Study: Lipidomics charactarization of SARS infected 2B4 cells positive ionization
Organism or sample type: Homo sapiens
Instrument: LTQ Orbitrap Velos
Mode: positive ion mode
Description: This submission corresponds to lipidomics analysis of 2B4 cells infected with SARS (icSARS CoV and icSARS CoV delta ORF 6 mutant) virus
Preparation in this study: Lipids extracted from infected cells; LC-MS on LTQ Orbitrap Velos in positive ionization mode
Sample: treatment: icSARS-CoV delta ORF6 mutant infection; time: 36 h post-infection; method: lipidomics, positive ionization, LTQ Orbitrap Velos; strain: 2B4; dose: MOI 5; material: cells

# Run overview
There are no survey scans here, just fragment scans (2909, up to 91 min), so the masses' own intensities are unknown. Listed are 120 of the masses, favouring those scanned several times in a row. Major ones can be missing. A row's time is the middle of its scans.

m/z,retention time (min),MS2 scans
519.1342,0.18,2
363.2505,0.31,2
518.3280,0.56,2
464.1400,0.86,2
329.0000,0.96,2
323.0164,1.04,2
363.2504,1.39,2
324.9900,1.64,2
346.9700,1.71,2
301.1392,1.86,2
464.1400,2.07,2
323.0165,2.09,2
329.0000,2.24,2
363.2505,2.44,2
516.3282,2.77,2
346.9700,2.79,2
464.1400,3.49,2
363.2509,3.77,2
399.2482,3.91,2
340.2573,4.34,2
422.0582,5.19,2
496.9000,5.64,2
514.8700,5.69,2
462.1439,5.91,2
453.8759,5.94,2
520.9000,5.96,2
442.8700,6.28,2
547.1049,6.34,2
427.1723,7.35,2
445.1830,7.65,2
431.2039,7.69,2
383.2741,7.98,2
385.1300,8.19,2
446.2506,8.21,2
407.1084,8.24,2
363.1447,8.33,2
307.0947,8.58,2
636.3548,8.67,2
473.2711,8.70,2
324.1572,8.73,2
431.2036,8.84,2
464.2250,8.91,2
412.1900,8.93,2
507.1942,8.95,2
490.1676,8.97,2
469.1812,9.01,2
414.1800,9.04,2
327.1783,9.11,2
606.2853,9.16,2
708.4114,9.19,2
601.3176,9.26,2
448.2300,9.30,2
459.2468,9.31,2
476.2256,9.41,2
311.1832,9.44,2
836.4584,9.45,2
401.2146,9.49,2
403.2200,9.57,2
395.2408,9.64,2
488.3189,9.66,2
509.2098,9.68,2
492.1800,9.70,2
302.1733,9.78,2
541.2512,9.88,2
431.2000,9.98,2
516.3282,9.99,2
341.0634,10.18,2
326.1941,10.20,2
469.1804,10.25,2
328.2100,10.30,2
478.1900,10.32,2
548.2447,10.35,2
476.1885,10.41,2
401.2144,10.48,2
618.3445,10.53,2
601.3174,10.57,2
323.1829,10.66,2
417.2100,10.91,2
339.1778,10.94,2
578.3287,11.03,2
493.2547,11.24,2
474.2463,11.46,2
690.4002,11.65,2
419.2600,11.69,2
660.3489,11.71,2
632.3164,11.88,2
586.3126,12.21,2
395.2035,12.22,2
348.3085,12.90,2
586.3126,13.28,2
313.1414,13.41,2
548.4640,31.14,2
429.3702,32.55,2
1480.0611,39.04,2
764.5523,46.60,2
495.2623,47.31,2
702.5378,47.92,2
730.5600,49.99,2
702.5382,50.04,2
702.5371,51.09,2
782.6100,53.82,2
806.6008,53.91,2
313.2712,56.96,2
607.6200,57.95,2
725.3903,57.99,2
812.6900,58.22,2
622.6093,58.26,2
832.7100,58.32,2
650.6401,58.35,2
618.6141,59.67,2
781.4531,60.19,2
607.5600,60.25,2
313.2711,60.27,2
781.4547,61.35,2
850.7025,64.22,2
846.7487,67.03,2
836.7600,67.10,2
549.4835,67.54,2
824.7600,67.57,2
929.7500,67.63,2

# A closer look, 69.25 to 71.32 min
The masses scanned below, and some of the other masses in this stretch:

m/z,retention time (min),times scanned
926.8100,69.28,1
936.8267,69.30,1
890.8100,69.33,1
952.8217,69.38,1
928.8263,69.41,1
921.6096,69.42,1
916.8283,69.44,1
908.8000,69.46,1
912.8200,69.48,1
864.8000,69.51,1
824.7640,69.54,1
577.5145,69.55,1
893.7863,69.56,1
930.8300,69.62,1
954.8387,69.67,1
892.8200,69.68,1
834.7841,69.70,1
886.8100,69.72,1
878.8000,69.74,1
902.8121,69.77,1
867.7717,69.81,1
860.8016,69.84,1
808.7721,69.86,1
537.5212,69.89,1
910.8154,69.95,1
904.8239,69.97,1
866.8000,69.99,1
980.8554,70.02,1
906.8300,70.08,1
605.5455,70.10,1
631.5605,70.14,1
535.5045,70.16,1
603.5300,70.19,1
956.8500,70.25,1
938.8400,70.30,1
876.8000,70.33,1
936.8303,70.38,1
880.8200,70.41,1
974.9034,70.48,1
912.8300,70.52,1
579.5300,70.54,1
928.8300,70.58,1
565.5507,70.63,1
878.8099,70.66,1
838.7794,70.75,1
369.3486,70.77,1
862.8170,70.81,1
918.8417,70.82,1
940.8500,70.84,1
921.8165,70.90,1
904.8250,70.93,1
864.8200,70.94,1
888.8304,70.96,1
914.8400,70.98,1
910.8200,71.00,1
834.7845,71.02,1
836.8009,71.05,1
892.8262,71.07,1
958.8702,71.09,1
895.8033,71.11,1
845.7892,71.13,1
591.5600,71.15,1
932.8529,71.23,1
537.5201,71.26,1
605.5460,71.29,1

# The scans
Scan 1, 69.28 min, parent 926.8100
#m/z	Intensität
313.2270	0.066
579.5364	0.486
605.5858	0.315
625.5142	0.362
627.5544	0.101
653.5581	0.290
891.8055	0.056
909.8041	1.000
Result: The ion is C59H108NO6+. Class: Glycerolipids.
Peaks:
m/z 627.5544 C38H75O6+
m/z 625.5142 C41H69O4+
m/z 605.5858 C40H77O3+
m/z 579.5364 C37H71O4+

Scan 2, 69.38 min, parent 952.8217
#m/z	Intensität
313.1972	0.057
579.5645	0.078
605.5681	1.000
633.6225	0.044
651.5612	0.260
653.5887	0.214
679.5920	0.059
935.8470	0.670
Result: Tentative composition C61H110NO6+. A better scan would help confirm this.
Peaks:
m/z 679.5920 C46H79O3+
m/z 653.5887 C44H77O3+
m/z 651.5612 C44H75O3+
m/z 633.6225 C46H81+
m/z 579.5645 C38H75O3+
m/z 313.1972 C17H29O5+

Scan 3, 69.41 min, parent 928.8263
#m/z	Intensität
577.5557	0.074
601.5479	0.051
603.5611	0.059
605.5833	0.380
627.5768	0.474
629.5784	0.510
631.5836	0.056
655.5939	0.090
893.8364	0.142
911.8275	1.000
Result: Tentative composition C59H110NO6+.
Peaks:
m/z 655.5939 C44H79O3+
m/z 629.5784 C42H77O3+
m/z 605.5833 C40H77O3+
m/z 603.5611 C40H75O3+
m/z 601.5479 C40H73O3+
m/z 577.5557 C38H73O3+

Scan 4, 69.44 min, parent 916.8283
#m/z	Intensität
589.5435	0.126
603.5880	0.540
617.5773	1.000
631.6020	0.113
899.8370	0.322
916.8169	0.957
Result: The ion is C58H110NO6+. Class: Glycerolipids.
Peaks:
m/z 916.8169 C58H110NO6+ precursor
m/z 631.6020 C42H79O3+
m/z 617.5773 C41H77O3+
m/z 589.5435 C35H73O6+

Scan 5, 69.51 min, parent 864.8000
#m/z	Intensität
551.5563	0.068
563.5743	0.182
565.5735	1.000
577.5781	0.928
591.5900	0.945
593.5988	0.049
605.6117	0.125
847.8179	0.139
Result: Tentative composition C54H106NO6+. A better scan would help confirm this.
Peaks:
m/z 563.5743 C38H75O2+

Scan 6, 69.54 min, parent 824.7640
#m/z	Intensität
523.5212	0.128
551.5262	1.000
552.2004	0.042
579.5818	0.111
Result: Tentative composition C51H102NO6+.

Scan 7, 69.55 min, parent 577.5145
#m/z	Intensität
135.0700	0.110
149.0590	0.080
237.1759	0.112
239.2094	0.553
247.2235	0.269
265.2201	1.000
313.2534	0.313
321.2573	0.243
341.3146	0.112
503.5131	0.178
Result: The ion is C37H69O4+. A better scan would help confirm this.

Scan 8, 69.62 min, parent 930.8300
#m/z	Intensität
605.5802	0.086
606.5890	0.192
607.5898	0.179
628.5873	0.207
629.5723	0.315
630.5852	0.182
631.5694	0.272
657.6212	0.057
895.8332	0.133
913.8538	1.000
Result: Tentative composition C59H110NO6+. The selected precursor is its M+2 isotope peak.

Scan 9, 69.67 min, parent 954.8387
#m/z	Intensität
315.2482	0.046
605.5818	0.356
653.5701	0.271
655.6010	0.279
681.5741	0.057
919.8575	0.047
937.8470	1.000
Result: Tentative composition C61H112NO6+. A better scan would help confirm this.
Peaks:
m/z 681.5741 C45H77O4+
m/z 655.6010 C44H79O3+
m/z 653.5701 C40H77O6+
m/z 605.5818 C40H77O3+
m/z 315.2482 C18H35O4+

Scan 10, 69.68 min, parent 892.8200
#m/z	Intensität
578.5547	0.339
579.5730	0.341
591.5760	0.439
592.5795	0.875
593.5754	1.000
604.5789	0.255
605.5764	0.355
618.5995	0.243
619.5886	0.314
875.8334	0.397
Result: The ion is C56H110NO6+. Class: Glycerolipids. A better scan would help confirm this.
Peaks:
m/z 605.5764 C40H77O3+
m/z 579.5730 C38H75O3+

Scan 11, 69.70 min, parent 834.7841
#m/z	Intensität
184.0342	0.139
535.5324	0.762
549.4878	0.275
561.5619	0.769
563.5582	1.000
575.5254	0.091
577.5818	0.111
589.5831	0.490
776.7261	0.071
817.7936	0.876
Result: Tentative composition C53H104NO5+.
Peaks:
m/z 589.5831 C40H77O2+
m/z 577.5818 C39H77O2+
m/z 561.5619 C38H73O2+
m/z 549.4878 C35H65O4+

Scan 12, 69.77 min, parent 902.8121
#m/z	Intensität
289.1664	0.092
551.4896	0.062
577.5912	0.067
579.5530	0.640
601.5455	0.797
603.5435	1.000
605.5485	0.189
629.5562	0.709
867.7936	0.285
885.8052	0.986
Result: The ion is C57H108NO6+. Class: Glycerolipids. A better scan would help confirm this.
Peaks:
m/z 601.5455 C40H73O3+
m/z 577.5912 C39H77O2+

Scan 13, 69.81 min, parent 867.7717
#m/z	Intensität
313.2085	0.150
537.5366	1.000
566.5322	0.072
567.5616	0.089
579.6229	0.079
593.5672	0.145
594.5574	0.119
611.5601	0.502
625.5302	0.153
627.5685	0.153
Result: Tentative composition C57H103O5+. A better scan would help confirm this.
Peaks:
m/z 627.5685 C42H75O3+
m/z 611.5601 C38H75O5+
m/z 593.5672 C42H73O+
m/z 567.5616 C37H75O3+
m/z 537.5366 C39H69+

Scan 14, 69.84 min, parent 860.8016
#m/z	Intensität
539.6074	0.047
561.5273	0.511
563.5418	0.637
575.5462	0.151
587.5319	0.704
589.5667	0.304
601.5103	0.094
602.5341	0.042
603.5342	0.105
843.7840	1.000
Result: Tentative composition C55H106NO5+.
Peaks:
m/z 843.7840 C55H103O5+ (loss of NH3)
m/z 603.5342 C39H71O4+
m/z 587.5319 C39H71O3+
m/z 563.5418 C37H71O3+

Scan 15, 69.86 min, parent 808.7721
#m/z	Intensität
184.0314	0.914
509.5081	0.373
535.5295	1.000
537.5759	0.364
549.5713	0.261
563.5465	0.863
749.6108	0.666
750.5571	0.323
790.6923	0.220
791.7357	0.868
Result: Tentative composition C51H102NO5+. A better scan would help confirm this.

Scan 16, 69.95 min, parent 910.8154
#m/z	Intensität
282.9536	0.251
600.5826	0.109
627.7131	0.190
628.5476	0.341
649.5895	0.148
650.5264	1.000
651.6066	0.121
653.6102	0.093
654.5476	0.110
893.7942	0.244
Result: Tentative composition C59H108NO5+. A better scan would help confirm this.

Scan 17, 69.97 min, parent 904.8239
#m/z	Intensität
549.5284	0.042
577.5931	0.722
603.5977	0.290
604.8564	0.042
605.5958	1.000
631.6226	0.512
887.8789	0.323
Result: The ion is C57H110NO6+. Class: Glycerolipids. A better scan would help confirm this.
Peaks:
m/z 603.5977 C41H79O2+
m/z 577.5931 C39H77O2+

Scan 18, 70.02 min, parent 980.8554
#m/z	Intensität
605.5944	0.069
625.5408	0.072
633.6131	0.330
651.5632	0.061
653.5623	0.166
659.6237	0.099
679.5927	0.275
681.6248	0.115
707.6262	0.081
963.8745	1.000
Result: Tentative composition C63H114NO6+. A better scan would help confirm this. Much of the strong signal is not assigned to this ion.

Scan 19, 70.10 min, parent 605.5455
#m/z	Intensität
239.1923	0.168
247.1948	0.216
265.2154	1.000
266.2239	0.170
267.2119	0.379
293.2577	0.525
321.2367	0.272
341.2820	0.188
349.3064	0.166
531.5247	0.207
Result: Likely formula C39H74O5 ([M+H-H2O]+, ion C39H73O4+). Class: Glycerolipids. A better scan would help confirm this.
Peaks:
m/z 349.3064 C23H41O2+
m/z 321.2367 C20H33O3+
m/z 267.2119 C20H27+
m/z 265.2154 C17H29O2+

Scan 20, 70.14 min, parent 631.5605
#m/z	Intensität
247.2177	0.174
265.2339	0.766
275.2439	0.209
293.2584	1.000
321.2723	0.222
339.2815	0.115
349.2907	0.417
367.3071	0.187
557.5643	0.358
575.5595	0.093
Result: Tentative composition C41H75O4+. A better scan would help confirm this.

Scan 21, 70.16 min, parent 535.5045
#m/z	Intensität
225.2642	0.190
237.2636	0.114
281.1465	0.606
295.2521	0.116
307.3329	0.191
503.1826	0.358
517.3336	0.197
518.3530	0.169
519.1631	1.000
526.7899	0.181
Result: Unassigned.

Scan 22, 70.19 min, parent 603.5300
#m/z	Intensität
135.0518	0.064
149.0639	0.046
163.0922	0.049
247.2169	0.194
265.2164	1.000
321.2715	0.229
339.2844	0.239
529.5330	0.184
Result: Tentative composition C39H71O4+. A better scan would help confirm this.
Peaks:
m/z 529.5330 C37H69O+ (loss of C2H2O3)
m/z 339.2844 C21H39O3+
m/z 265.2164 C17H29O2+

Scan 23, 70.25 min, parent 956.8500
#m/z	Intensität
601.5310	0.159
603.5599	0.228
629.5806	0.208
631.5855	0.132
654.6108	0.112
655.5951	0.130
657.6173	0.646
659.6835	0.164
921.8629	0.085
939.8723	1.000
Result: Tentative composition C61H114NO6+. A better scan would help confirm this.
Peaks:
m/z 657.6173 C44H81O3+
m/z 655.5951 C44H79O3+
m/z 654.6108 C44H80NO2+
m/z 631.5855 C38H79O6+
m/z 629.5806 C42H77O3+
m/z 601.5310 C36H73O6+

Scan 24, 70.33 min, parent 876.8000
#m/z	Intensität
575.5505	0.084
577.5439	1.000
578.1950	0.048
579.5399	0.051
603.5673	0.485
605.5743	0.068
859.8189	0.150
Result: Tentative composition C55H106NO6+.
Peaks:
m/z 603.5673 C40H75O3+

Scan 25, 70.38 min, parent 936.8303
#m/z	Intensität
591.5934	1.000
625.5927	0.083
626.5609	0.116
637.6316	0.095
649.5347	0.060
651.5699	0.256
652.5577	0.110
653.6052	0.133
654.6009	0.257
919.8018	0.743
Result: Tentative composition C61H110NO5+. A better scan would help confirm this.
Peaks:
m/z 919.8018 C61H107O5+ (loss of NH3)
m/z 654.6009 C40H80NO5+
m/z 653.6052 C41H81O5+
m/z 652.5577 C43H74NO3+
m/z 651.5699 C44H75O3+
m/z 625.5927 C43H77O2+

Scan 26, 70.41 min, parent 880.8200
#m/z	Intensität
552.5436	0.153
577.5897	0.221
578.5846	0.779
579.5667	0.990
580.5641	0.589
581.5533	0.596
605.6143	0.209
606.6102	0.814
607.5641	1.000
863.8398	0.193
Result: Tentative composition C55H110NO6+.
Peaks:
m/z 607.5641 C39H75O4+
m/z 606.6102 C40H80NO2+
m/z 605.6143 C41H81O2+
m/z 581.5533 C37H73O4+
m/z 580.5641 C37H74NO3+
m/z 579.5667 C38H75O3+
m/z 578.5846 C38H76NO2+
m/z 577.5897 C39H77O2+

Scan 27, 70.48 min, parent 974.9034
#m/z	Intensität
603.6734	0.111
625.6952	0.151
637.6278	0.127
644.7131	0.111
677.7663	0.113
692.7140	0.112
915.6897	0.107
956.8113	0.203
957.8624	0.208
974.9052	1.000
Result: Tentative composition C62H120NO6+. A better scan would help confirm this.

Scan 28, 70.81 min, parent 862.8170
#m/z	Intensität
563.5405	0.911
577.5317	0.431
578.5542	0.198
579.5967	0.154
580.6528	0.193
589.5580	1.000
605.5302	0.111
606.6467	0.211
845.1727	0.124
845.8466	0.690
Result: The ion is C55H108NO5+. Class: Glycerolipids.
Peaks:
m/z 606.6467 C41H84NO+
m/z 589.5580 C39H73O3+
m/z 563.5405 C37H71O3+

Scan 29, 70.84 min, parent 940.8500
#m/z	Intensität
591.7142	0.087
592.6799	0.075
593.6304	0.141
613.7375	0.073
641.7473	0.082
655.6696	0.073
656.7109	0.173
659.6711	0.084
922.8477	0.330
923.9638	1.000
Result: Tentative composition C57H114NO8+. Much of the strong signal is not assigned to this ion.

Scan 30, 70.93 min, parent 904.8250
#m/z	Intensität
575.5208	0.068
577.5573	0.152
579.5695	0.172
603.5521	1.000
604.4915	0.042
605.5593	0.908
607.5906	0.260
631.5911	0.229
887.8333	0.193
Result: Tentative composition C57H110NO6+. Class: Glycerolipids.
Peaks:
m/z 631.5911 C42H79O3+
m/z 603.5521 C36H75O6+
m/z 579.5695 C38H75O3+
m/z 577.5573 C38H73O3+
m/z 575.5208 C34H71O6+

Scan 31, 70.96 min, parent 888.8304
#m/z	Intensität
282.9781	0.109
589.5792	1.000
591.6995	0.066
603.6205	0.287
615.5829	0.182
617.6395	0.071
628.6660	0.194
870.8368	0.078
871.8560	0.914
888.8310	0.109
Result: Tentative composition C57H110NO5+. A better scan would help confirm this.
Peaks:
m/z 888.8310 C57H110NO5+ precursor
m/z 628.6660 C44H86N+
m/z 615.5829 C38H79O5+

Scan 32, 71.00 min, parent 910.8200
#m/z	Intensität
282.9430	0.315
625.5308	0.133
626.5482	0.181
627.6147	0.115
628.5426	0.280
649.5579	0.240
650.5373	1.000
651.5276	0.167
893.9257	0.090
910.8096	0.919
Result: Tentative composition C57H109NNaO5+. Another ion of the same compound would help confirm this.

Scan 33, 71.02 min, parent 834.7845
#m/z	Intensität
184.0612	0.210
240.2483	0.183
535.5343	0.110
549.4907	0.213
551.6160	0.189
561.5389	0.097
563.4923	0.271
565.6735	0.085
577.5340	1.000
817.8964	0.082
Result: Tentative composition C53H104NO5+. A better scan would help confirm this.
Peaks:
m/z 549.4907 C35H65O4+
m/z 184.0612 C8H10NO4+

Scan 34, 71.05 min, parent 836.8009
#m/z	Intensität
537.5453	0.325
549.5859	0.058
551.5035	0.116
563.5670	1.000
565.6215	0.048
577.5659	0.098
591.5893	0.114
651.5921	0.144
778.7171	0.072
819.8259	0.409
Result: Tentative composition C53H106NO5+. A better scan would help confirm this.
Peaks:
m/z 778.7171 C49H96NO5+ (loss of C4H10)
m/z 651.5921 C41H79O5+ (loss of C12H27N)
m/z 565.6215 C39H81O+
m/z 563.5670 C38H75O2+
m/z 551.5035 C35H67O4+

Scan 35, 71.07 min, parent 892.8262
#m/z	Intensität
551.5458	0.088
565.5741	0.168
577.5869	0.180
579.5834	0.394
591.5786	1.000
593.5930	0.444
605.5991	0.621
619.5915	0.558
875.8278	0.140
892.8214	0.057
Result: The ion is C56H110NO6+. A better scan would help confirm this.

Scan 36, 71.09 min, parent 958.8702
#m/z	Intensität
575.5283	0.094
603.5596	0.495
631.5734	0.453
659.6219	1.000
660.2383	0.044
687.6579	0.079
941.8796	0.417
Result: Tentative composition C61H116NO6+.
Peaks:
m/z 687.6579 C46H87O3+

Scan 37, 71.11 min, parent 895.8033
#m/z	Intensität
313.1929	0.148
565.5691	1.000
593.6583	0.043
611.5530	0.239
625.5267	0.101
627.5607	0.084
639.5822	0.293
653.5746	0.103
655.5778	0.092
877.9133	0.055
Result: Likely formula C59H106O5 ([M+H]+, ion C59H107O5+). Class: Glycerolipids. A better scan would help confirm this.
Peaks:
m/z 639.5822 C40H79O5+
m/z 627.5607 C42H75O3+
m/z 611.5530 C38H75O5+
m/z 593.6583 C41H85O+
m/z 565.5691 C41H73+
m/z 313.1929 C24H25+

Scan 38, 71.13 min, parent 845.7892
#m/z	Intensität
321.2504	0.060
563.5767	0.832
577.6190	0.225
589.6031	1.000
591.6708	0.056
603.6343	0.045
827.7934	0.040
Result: Tentative composition C55H105O5+. A better scan would help confirm this.
Peaks:
m/z 603.6343 C42H83O+
m/z 591.6708 C42H87+
m/z 577.6190 C40H81O+
m/z 563.5767 C38H75O2+

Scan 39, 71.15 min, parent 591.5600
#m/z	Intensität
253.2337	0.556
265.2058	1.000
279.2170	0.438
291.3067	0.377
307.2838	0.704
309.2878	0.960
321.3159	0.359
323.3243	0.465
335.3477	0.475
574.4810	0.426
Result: Unknown.

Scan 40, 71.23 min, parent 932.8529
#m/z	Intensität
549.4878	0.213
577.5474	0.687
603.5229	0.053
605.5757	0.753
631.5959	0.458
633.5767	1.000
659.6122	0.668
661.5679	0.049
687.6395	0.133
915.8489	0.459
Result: The ion is C59H114NO6+. Class: Glycerolipids.
Peaks:
m/z 687.6395 C42H87O6+
m/z 661.5679 C42H77O5+
m/z 659.6122 C40H83O6+
m/z 633.5767 C41H77O4+
m/z 631.5959 C42H79O3+
m/z 577.5474 C38H73O3+
m/z 549.4878 C35H65O4+

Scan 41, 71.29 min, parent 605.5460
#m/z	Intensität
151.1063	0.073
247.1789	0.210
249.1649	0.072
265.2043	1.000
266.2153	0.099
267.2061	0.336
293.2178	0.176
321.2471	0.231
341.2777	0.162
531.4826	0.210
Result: Tentative composition C39H73O4+. A better scan would help confirm this.

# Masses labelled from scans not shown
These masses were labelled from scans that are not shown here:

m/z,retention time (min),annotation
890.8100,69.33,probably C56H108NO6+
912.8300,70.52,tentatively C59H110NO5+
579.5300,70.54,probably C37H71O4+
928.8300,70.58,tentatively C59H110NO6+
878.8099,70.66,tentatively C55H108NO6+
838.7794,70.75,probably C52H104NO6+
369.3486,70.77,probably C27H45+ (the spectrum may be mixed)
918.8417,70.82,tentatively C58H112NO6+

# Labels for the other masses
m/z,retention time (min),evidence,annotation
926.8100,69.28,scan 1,C59H108NO6+
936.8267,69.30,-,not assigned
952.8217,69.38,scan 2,tentatively C61H110NO6+
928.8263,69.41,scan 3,tentatively C59H110NO6+
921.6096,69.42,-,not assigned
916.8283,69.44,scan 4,C58H110NO6+
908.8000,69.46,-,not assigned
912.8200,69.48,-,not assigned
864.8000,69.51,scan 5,tentatively C54H106NO6+
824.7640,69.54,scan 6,tentatively C51H102NO6+
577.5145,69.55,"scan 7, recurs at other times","probably C37H69O4+ (perhaps background, or a peak's tail)"
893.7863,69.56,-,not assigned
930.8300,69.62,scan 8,perhaps an isotope peak of C59H110NO6+
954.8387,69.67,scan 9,tentatively C61H112NO6+
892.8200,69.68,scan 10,probably C56H110NO6+
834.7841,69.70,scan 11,tentatively C53H104NO5+
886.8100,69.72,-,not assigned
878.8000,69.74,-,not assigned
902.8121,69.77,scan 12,probably C57H108NO6+
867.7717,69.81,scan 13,tentatively C57H103O5+
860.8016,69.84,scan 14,tentatively C55H106NO5+
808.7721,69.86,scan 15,tentatively C51H102NO5+
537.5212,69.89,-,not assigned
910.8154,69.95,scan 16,tentatively C59H108NO5+
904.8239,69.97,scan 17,probably C57H110NO6+
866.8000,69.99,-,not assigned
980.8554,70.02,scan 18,tentatively C63H114NO6+ (the spectrum may be mixed)
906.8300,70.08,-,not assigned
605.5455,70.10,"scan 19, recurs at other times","probably C39H74O5 [M+H-H2O]+ (perhaps background, or a peak's tail)"
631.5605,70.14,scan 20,tentatively C41H75O4+
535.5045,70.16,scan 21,not assigned
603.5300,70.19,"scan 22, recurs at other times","tentatively C39H71O4+ (perhaps background, or a peak's tail)"
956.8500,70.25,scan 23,tentatively C61H114NO6+
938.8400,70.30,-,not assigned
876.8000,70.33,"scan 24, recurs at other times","tentatively C55H106NO6+ (perhaps background, or a peak's tail)"
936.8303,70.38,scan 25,tentatively C61H110NO5+
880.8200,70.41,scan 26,tentatively C55H110NO6+
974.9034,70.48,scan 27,tentatively C62H120NO6+
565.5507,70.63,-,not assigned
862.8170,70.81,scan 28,C55H108NO5+
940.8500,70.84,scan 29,tentatively C57H114NO8+ (the spectrum may be mixed)
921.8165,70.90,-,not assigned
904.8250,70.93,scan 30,tentatively C57H110NO6+
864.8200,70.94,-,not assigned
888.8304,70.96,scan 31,tentatively C57H110NO5+
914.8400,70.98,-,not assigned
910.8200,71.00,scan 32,tentatively C57H109NNaO5+
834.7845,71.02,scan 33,tentatively C53H104NO5+
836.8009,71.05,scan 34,tentatively C53H106NO5+
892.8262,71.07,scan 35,probably C56H110NO6+
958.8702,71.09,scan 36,tentatively C61H116NO6+
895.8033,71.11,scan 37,probably C59H106O5 [M+H]+
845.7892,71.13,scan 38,tentatively C55H105O5+
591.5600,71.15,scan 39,not assigned
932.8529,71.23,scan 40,C59H114NO6+
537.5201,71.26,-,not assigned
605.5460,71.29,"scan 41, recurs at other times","tentatively C39H73O4+ (perhaps background, or a peak's tail)"